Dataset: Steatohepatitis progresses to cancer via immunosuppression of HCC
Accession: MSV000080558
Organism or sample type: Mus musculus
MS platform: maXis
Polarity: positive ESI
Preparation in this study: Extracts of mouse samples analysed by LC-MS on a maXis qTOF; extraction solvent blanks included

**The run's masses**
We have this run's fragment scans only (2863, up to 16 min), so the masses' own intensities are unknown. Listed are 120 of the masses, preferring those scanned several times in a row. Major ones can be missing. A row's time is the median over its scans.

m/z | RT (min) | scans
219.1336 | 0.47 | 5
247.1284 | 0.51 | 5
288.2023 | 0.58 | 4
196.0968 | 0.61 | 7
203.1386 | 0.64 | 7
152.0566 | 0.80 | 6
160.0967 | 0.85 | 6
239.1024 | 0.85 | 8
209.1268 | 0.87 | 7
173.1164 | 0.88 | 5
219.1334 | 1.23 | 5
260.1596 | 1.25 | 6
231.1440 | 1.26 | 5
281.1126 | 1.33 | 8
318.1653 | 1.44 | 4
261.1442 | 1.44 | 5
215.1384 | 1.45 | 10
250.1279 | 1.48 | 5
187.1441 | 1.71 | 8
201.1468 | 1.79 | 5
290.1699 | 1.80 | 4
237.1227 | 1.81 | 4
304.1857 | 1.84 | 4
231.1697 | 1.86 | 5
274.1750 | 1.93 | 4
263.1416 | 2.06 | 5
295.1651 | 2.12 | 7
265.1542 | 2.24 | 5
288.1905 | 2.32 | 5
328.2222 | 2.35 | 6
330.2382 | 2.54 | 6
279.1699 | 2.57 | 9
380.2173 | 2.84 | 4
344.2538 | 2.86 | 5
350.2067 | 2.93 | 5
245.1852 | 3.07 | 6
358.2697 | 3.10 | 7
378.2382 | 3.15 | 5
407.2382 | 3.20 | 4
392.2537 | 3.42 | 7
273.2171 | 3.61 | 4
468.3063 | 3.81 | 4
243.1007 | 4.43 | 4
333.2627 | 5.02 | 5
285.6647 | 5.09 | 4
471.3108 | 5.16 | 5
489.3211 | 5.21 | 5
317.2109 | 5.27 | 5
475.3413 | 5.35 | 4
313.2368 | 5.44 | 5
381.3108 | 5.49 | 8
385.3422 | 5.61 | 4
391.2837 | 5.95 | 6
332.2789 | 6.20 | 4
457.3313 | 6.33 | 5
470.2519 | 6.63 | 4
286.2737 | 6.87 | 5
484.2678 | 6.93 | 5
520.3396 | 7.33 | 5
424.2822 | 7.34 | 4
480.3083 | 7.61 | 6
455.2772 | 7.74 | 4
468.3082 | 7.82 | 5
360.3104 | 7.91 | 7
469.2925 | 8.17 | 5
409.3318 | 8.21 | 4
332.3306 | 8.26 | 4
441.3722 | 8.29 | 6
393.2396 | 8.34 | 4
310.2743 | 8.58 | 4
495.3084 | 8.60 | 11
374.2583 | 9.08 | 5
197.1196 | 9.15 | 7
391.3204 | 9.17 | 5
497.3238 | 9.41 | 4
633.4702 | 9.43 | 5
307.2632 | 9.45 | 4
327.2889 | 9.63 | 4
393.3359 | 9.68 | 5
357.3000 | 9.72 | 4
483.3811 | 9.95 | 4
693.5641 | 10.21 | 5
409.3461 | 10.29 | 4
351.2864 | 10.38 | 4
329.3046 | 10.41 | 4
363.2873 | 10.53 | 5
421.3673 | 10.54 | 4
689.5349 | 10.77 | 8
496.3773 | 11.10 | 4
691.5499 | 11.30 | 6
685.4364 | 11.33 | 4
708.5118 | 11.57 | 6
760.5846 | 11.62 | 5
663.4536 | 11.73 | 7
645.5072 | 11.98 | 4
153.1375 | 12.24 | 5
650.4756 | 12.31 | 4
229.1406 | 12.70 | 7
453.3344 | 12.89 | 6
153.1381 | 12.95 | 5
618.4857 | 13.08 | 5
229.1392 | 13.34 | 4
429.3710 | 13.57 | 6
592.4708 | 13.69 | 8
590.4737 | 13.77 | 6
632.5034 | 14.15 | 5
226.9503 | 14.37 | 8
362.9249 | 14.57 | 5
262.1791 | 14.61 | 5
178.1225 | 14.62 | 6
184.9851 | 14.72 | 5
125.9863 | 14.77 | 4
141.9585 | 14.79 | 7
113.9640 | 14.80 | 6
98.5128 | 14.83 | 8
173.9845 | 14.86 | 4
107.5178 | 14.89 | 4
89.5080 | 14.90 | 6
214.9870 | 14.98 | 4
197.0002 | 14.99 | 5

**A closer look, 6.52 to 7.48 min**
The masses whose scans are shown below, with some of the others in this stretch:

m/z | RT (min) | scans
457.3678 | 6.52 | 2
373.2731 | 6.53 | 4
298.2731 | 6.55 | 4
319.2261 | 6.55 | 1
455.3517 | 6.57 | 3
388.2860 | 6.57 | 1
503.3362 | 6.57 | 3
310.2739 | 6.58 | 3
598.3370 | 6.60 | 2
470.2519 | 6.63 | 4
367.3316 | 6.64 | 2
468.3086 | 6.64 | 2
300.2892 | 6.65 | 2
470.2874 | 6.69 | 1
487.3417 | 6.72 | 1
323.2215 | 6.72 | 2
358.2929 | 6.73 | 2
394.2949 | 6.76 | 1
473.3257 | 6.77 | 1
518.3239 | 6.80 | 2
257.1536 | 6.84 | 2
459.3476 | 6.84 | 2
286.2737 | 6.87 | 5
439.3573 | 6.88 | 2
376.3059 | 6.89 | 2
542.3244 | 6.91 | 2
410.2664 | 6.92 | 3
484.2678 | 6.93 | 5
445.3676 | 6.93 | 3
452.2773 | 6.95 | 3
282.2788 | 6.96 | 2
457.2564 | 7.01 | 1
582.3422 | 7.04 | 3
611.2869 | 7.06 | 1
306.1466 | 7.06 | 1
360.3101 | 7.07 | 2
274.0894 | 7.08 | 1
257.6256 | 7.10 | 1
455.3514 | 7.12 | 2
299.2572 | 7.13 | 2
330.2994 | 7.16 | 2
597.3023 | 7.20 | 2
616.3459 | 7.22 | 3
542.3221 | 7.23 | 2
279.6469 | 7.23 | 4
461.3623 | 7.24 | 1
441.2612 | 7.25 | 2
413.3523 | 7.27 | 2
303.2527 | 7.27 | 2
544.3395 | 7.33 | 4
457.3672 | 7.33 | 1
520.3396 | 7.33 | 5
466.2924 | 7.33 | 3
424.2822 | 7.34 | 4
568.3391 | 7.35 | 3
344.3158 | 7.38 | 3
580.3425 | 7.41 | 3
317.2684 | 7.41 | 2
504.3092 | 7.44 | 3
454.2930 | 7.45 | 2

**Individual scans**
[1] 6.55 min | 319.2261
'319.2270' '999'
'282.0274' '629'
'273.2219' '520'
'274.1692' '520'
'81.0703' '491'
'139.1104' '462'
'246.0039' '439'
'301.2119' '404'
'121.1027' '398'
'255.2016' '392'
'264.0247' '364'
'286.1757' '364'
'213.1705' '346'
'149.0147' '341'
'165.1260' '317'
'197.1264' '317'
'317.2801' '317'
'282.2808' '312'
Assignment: Composition C20H31O3+; not identified further. Some main peaks are unassigned, so the spectrum may be mixed.

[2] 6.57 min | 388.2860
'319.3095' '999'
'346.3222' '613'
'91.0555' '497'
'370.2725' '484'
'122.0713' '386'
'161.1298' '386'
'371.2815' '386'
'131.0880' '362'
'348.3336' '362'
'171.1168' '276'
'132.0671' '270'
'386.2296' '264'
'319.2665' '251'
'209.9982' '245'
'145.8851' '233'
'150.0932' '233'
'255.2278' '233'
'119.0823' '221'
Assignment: Small ions: 171.1168 C13H15+.

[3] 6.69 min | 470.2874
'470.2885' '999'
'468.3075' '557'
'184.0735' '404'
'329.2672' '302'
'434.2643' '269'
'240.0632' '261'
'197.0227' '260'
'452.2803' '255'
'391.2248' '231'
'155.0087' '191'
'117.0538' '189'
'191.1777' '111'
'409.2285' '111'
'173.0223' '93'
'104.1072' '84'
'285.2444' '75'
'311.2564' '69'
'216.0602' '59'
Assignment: Tentative composition C21H45NO8P+. Another ion of the same compound would help confirm this.
Peaks: m/z 104.1072 C5H14NO+ | m/z 117.0538 C5H9O3+ | m/z 184.0735 C5H15NO4P+ | m/z 240.0632 C7H15NO6P+ | m/z 285.2444 C20H31N+• | m/z 311.2564 C19H35O3+ | m/z 329.2672 C19H37O4+ | m/z 391.2248 C19H36O6P+ | m/z 434.2643 C21H41NO6P+ (2 H2O lost) | m/z 470.2885 C21H45NO8P+ precursor

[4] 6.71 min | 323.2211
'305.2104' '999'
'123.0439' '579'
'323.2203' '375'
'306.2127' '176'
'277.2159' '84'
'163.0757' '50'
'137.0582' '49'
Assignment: C19H31O4+; most likely C19H30O4 as [M+H]+. No structure assigned.
Ranked candidates for C19H30O4 [M+H]+: O=C(O)CCCCCCCCCCCCc1cc(O)cc(O)c1 (in silico): 17% | none of these: 83%
Peaks: m/z 123.0439 C7H7O2+ | m/z 163.0757 C10H11O2+ | m/z 277.2159 C18H29O2+ (CH2O2 lost) | m/z 305.2104 C19H29O3+ (H2O lost) | m/z 323.2203 C19H31O4+ precursor

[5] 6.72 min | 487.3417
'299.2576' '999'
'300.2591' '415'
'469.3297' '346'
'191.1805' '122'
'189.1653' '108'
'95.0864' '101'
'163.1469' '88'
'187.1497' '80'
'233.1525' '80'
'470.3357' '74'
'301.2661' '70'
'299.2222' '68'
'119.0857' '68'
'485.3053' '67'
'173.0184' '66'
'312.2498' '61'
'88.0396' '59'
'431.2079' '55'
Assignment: Composition C30H47O5+; not identified further.
Peaks: m/z 119.0857 C9H11+ | m/z 163.1469 C12H19+ | m/z 233.1525 C15H21O2+ | m/z 299.2222 C17H31O4+ | m/z 299.2576 C18H35O3+ | m/z 469.3297 C30H45O4+ (H2O lost)

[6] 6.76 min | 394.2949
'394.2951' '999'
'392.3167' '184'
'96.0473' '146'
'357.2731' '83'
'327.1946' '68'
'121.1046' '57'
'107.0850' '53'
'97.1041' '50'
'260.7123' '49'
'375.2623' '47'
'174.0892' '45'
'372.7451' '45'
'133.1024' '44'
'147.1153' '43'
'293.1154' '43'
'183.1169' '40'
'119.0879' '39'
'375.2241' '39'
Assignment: Tentative composition C23H40NO4+. This scan alone may not settle the call.

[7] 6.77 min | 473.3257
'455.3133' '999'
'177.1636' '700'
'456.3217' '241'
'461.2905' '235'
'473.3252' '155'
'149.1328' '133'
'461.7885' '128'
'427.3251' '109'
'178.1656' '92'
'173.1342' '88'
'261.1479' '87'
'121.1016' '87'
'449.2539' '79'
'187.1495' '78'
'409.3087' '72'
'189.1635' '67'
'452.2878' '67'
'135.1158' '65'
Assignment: C29H45O5+; most likely C29H44O5 as [M+H]+. No structure assigned.
Peaks: m/z 121.1016 C9H13+ | m/z 135.1158 C10H15+ | m/z 149.1328 C11H17+ | m/z 177.1636 C13H21+ | m/z 189.1635 C14H21+ | m/z 261.1479 C16H21O3+ | m/z 409.3087 C28H41O2+ (CH2O2 + H2O lost) | m/z 455.3133 C29H43O4+ (H2O lost) | m/z 456.3217 C29H44O4+• | m/z 473.3252 C29H45O5+ precursor

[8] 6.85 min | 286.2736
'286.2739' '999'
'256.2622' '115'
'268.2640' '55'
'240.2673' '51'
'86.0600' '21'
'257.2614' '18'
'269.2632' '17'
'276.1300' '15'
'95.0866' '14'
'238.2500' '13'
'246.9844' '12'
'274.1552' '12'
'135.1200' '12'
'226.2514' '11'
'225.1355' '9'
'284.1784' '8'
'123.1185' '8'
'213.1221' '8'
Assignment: Composition C17H36NO2+; not identified further.
Peaks: m/z 86.0600 C4H8NO+ | m/z 226.2514 C15H32N+ (C2H4O2 lost) | m/z 240.2673 C16H34N+ (CH2O2 lost) | m/z 256.2622 C16H34NO+ (CH2O lost) | m/z 268.2640 C17H34NO+ (H2O lost) | m/z 286.2739 C17H36NO2+ precursor

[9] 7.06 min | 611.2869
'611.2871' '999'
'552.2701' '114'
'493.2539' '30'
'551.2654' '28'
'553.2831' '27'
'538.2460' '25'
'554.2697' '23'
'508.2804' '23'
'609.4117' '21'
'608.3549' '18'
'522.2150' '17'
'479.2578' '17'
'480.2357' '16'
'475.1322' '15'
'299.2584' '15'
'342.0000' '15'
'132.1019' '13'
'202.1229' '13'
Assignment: Mass differences fit C2H4O2 to 551.2654. Small ions: 132.1019 C6H14NO2+.

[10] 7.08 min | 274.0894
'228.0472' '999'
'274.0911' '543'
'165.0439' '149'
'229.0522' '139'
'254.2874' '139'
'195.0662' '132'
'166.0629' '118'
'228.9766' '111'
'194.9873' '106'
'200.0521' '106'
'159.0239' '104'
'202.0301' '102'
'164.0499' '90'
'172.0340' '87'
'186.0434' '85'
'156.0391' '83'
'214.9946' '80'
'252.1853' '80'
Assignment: Mass differences fit C2H6O to 228.0472. Formula candidates: C15H16NO2S+ 0.16.

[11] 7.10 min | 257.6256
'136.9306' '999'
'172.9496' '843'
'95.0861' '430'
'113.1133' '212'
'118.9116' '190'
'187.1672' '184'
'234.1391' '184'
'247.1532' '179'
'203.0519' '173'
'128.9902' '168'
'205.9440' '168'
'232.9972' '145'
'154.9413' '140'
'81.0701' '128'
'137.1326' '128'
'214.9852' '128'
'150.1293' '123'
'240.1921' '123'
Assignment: No annotation.

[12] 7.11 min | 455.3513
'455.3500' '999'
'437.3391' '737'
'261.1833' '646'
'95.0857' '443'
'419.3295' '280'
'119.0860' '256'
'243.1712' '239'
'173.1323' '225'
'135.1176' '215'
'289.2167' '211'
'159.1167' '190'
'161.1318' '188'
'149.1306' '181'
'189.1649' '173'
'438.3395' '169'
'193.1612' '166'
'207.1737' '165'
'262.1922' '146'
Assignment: Composition C30H47O3+; not identified further. Likely class: Prenol lipids.
Peaks: m/z 95.0857 C7H11+ | m/z 119.0860 C9H11+ | m/z 159.1167 C12H15+ | m/z 161.1318 C12H17+ | m/z 173.1323 C13H17+ | m/z 207.1737 C14H23O+ | m/z 261.1833 C17H25O2+ | m/z 262.1922 C17H26O2+• | m/z 289.2167 C19H29O2+ | m/z 419.3295 C30H43O+ (2 H2O lost) | m/z 437.3391 C30H45O2+ (H2O lost) | m/z 455.3500 C30H47O3+ precursor

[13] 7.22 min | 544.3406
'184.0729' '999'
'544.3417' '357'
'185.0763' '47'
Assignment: A weak lead: LPC 20:4, C28H50NO7P, [M+H]+.
Peaks: m/z 184.0729 C5H15NO4P+ | m/z 544.3417 C28H51NO7P+ precursor

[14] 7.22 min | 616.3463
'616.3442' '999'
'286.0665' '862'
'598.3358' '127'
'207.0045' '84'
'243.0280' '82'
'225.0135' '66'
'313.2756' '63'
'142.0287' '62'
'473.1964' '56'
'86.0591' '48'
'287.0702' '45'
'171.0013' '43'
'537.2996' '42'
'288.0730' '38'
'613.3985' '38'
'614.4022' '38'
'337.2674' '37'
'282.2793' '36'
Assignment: C27H55NO12P+; most likely C27H54NO12P as [M+H]+. No structure assigned.
Peaks: m/z 86.0591 C4H8NO+ | m/z 207.0045 C6H8O6P+ | m/z 243.0280 C13H7O5+ | m/z 282.2793 C18H36NO+ | m/z 286.0665 C12H14O8+• | m/z 598.3358 C27H53NO11P+ (H2O lost) | m/z 616.3442 C27H55NO12P+ precursor

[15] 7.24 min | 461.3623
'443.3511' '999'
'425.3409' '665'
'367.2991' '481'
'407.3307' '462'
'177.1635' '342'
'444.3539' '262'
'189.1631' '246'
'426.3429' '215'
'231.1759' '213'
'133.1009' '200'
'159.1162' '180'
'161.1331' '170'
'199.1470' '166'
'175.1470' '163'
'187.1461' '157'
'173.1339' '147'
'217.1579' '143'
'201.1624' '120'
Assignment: Composition C29H49O4+; not identified further.
Peaks: m/z 133.1009 C10H13+ | m/z 159.1162 C12H15+ | m/z 161.1331 C12H17+ | m/z 175.1470 C13H19+ | m/z 177.1635 C13H21+ | m/z 189.1631 C14H21+ | m/z 199.1470 C15H19+ | m/z 217.1579 C15H21O+ | m/z 367.2991 C26H39O+ | m/z 407.3307 C29H43O+ (3 H2O lost) | m/z 425.3409 C29H45O2+ (2 H2O lost) | m/z 443.3511 C29H47O3+ (H2O lost)

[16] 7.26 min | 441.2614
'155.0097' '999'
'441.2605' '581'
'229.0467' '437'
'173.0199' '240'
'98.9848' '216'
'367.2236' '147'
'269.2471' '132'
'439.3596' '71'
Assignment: Likely the lipid LPG O-14:1 (C20H41O8P, [M+H]+).
Peaks: m/z 98.9848 H4O4P+ | m/z 155.0097 C3H8O5P+ | m/z 173.0199 C3H10O6P+ | m/z 229.0467 C6H14O7P+ | m/z 269.2471 C17H33O2+ | m/z 367.2236 C17H36O6P+ (C3H6O2 lost) | m/z 441.2605 C20H42O8P+ precursor

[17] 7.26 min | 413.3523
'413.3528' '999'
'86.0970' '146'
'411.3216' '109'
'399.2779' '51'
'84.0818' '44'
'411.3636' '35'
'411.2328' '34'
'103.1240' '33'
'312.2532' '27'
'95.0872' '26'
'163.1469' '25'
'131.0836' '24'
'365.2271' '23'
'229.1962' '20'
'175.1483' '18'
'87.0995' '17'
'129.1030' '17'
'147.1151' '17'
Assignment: Small ions: 86.0970 C5H12N+.

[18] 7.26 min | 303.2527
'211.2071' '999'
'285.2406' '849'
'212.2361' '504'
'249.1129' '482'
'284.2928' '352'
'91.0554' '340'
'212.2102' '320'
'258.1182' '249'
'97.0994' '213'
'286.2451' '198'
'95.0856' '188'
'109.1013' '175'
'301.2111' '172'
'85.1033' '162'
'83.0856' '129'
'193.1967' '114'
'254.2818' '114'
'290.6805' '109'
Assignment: Composition C17H35O4+; not identified further.

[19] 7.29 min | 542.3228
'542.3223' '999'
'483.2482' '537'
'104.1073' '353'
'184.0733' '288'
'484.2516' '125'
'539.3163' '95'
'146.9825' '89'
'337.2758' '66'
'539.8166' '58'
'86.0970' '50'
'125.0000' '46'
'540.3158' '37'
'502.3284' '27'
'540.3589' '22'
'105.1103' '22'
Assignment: Likely the lipid LPC 18:2 (C26H50NO7P, [M+Na]+).
Peaks: m/z 86.0970 C5H12N+ | m/z 104.1073 C5H14NO+ | m/z 146.9825 C2H5NaO4P+ | m/z 337.2758 C24H35N+• | m/z 483.2482 C23H41NaO7P+ (C3H9N lost) | m/z 502.3284 C26H49NO6P+ (HNaO lost) | m/z 542.3223 C26H50NNaO7P+ precursor

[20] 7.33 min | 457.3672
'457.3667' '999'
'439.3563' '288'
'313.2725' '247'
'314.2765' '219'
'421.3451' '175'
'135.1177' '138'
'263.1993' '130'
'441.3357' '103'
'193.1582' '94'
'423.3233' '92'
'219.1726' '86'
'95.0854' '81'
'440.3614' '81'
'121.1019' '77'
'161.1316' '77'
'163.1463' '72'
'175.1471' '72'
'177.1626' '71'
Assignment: C30H49O3+; most likely C30H48O3 as [M+H]+. No structure assigned.
Peaks: m/z 95.0854 C7H11+ | m/z 121.1019 C9H13+ | m/z 161.1316 C12H17+ | m/z 175.1471 C13H19+ | m/z 177.1626 C13H21+ | m/z 193.1582 C13H21O+ | m/z 263.1993 C17H27O2+ | m/z 313.2725 C19H37O3+ | m/z 421.3451 C30H45O+ (2 H2O lost) | m/z 423.3233 C29H43O2+ | m/z 439.3563 C30H47O2+ (H2O lost) | m/z 441.3357 C29H45O3+ (CH4 lost) | m/z 457.3667 C30H49O3+ precursor

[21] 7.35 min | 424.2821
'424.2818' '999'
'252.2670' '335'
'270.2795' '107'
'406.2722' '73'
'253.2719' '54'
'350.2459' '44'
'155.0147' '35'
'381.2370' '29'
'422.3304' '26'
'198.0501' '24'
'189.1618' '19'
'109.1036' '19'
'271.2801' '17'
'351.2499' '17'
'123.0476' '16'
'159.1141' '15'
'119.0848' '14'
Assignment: Tentative composition C20H43NO6P+. This scan alone may not settle the call.
Peaks: m/z 119.0848 C9H11+ | m/z 252.2670 C17H34N+ | m/z 270.2795 C17H36NO+ | m/z 350.2459 C17H37NO4P+ (C3H6O2 lost) | m/z 406.2722 C20H41NO5P+ (H2O lost) | m/z 424.2818 C20H43NO6P+ precursor

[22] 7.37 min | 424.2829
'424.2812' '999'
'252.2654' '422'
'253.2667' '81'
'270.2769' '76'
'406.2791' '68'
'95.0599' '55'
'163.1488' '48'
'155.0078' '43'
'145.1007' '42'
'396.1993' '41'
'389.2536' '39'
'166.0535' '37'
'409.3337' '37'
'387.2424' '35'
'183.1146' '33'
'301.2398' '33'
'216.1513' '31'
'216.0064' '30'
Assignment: Tentative composition C20H43NO6P+. This scan alone may not settle the call.

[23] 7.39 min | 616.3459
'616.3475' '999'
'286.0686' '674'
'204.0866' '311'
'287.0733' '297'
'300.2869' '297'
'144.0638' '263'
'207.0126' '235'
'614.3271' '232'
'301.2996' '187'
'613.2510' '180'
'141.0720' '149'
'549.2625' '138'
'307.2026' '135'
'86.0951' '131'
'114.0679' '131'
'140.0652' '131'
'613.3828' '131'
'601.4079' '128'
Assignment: Tentative composition C27H55NO12P+. This scan alone may not settle the call.

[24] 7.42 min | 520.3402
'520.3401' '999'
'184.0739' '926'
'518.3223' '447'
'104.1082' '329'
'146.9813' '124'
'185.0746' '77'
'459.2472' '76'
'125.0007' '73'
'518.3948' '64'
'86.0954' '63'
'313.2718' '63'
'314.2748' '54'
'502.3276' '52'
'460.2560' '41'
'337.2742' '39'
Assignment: A weak lead: LPC 18:2, C26H50NO7P, [M+H]+. This scan alone may not settle the call.
Peaks: m/z 86.0954 C5H12N+ | m/z 184.0739 C5H15NO4P+ | m/z 313.2718 C19H37O3+ | m/z 337.2742 C21H37O3+ | m/z 502.3276 C26H49NO6P+ (H2O lost) | m/z 520.3401 C26H51NO7P+ precursor

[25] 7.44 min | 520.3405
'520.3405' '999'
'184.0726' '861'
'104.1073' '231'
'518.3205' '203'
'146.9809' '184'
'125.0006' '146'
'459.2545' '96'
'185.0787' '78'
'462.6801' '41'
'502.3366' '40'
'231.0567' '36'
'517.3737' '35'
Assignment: A weak lead: LPC 18:2, C26H50NO7P, [M+H]+. This scan alone may not settle the call.
Peaks: m/z 104.1073 C5H14NO+ | m/z 184.0726 C5H15NO4P+ | m/z 520.3405 C26H51NO7P+ precursor

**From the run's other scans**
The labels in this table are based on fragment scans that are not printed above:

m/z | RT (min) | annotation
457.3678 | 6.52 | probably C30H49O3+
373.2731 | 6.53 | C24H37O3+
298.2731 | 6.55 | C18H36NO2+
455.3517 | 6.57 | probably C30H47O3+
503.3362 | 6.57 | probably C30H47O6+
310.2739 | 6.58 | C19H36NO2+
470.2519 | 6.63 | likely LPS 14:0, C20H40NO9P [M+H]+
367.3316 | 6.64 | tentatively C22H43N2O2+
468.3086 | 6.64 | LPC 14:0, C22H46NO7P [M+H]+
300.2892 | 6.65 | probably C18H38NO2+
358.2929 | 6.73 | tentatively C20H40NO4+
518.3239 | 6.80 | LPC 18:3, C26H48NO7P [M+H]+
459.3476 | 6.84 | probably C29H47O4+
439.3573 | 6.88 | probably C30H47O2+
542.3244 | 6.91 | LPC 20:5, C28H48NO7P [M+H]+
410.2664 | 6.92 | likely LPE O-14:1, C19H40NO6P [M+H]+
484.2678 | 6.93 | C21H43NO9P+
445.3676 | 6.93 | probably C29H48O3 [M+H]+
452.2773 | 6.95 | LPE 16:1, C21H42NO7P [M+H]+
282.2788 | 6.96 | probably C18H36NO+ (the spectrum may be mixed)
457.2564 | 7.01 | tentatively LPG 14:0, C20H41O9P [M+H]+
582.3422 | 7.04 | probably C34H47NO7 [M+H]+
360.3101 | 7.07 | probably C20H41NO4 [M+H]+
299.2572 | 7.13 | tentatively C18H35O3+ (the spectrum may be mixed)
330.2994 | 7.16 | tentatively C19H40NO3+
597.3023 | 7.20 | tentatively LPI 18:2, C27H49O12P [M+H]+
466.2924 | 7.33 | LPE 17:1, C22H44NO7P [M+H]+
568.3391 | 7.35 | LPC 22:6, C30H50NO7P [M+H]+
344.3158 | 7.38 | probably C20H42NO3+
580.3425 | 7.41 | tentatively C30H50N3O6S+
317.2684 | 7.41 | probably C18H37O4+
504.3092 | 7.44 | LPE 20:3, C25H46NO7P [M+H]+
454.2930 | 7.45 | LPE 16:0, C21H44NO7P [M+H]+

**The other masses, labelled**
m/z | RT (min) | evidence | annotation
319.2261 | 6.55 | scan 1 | probably C20H31O3+ (the spectrum may be mixed)
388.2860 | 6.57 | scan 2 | unassigned
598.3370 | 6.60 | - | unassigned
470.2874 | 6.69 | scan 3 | tentatively C21H45NO8P+
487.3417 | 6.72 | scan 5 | C30H47O5+
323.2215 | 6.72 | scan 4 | probably C19H30O4 [M+H]+
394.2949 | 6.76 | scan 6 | tentatively C23H40NO4+
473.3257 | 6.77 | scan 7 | probably C29H44O5 [M+H]+
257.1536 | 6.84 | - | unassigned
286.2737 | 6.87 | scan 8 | C17H36NO2+
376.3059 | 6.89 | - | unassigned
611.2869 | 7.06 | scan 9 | unassigned
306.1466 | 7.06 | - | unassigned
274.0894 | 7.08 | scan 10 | unassigned
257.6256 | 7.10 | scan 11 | unassigned
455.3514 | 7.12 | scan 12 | C30H47O3+
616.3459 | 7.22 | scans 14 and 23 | probably C27H54NO12P [M+H]+
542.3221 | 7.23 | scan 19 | likely LPC 18:2, C26H50NO7P [M+Na]+
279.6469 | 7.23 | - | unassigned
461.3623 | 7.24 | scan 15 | C29H49O4+
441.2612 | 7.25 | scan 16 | likely LPG O-14:1, C20H41O8P [M+H]+
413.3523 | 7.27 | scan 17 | unassigned
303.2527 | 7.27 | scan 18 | probably C17H35O4+
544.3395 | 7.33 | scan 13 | tentatively LPC 20:4, C28H50NO7P [M+H]+
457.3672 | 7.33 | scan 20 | probably C30H48O3 [M+H]+
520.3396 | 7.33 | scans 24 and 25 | tentatively LPC 18:2, C26H50NO7P [M+H]+
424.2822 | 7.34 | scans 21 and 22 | tentatively C20H43NO6P+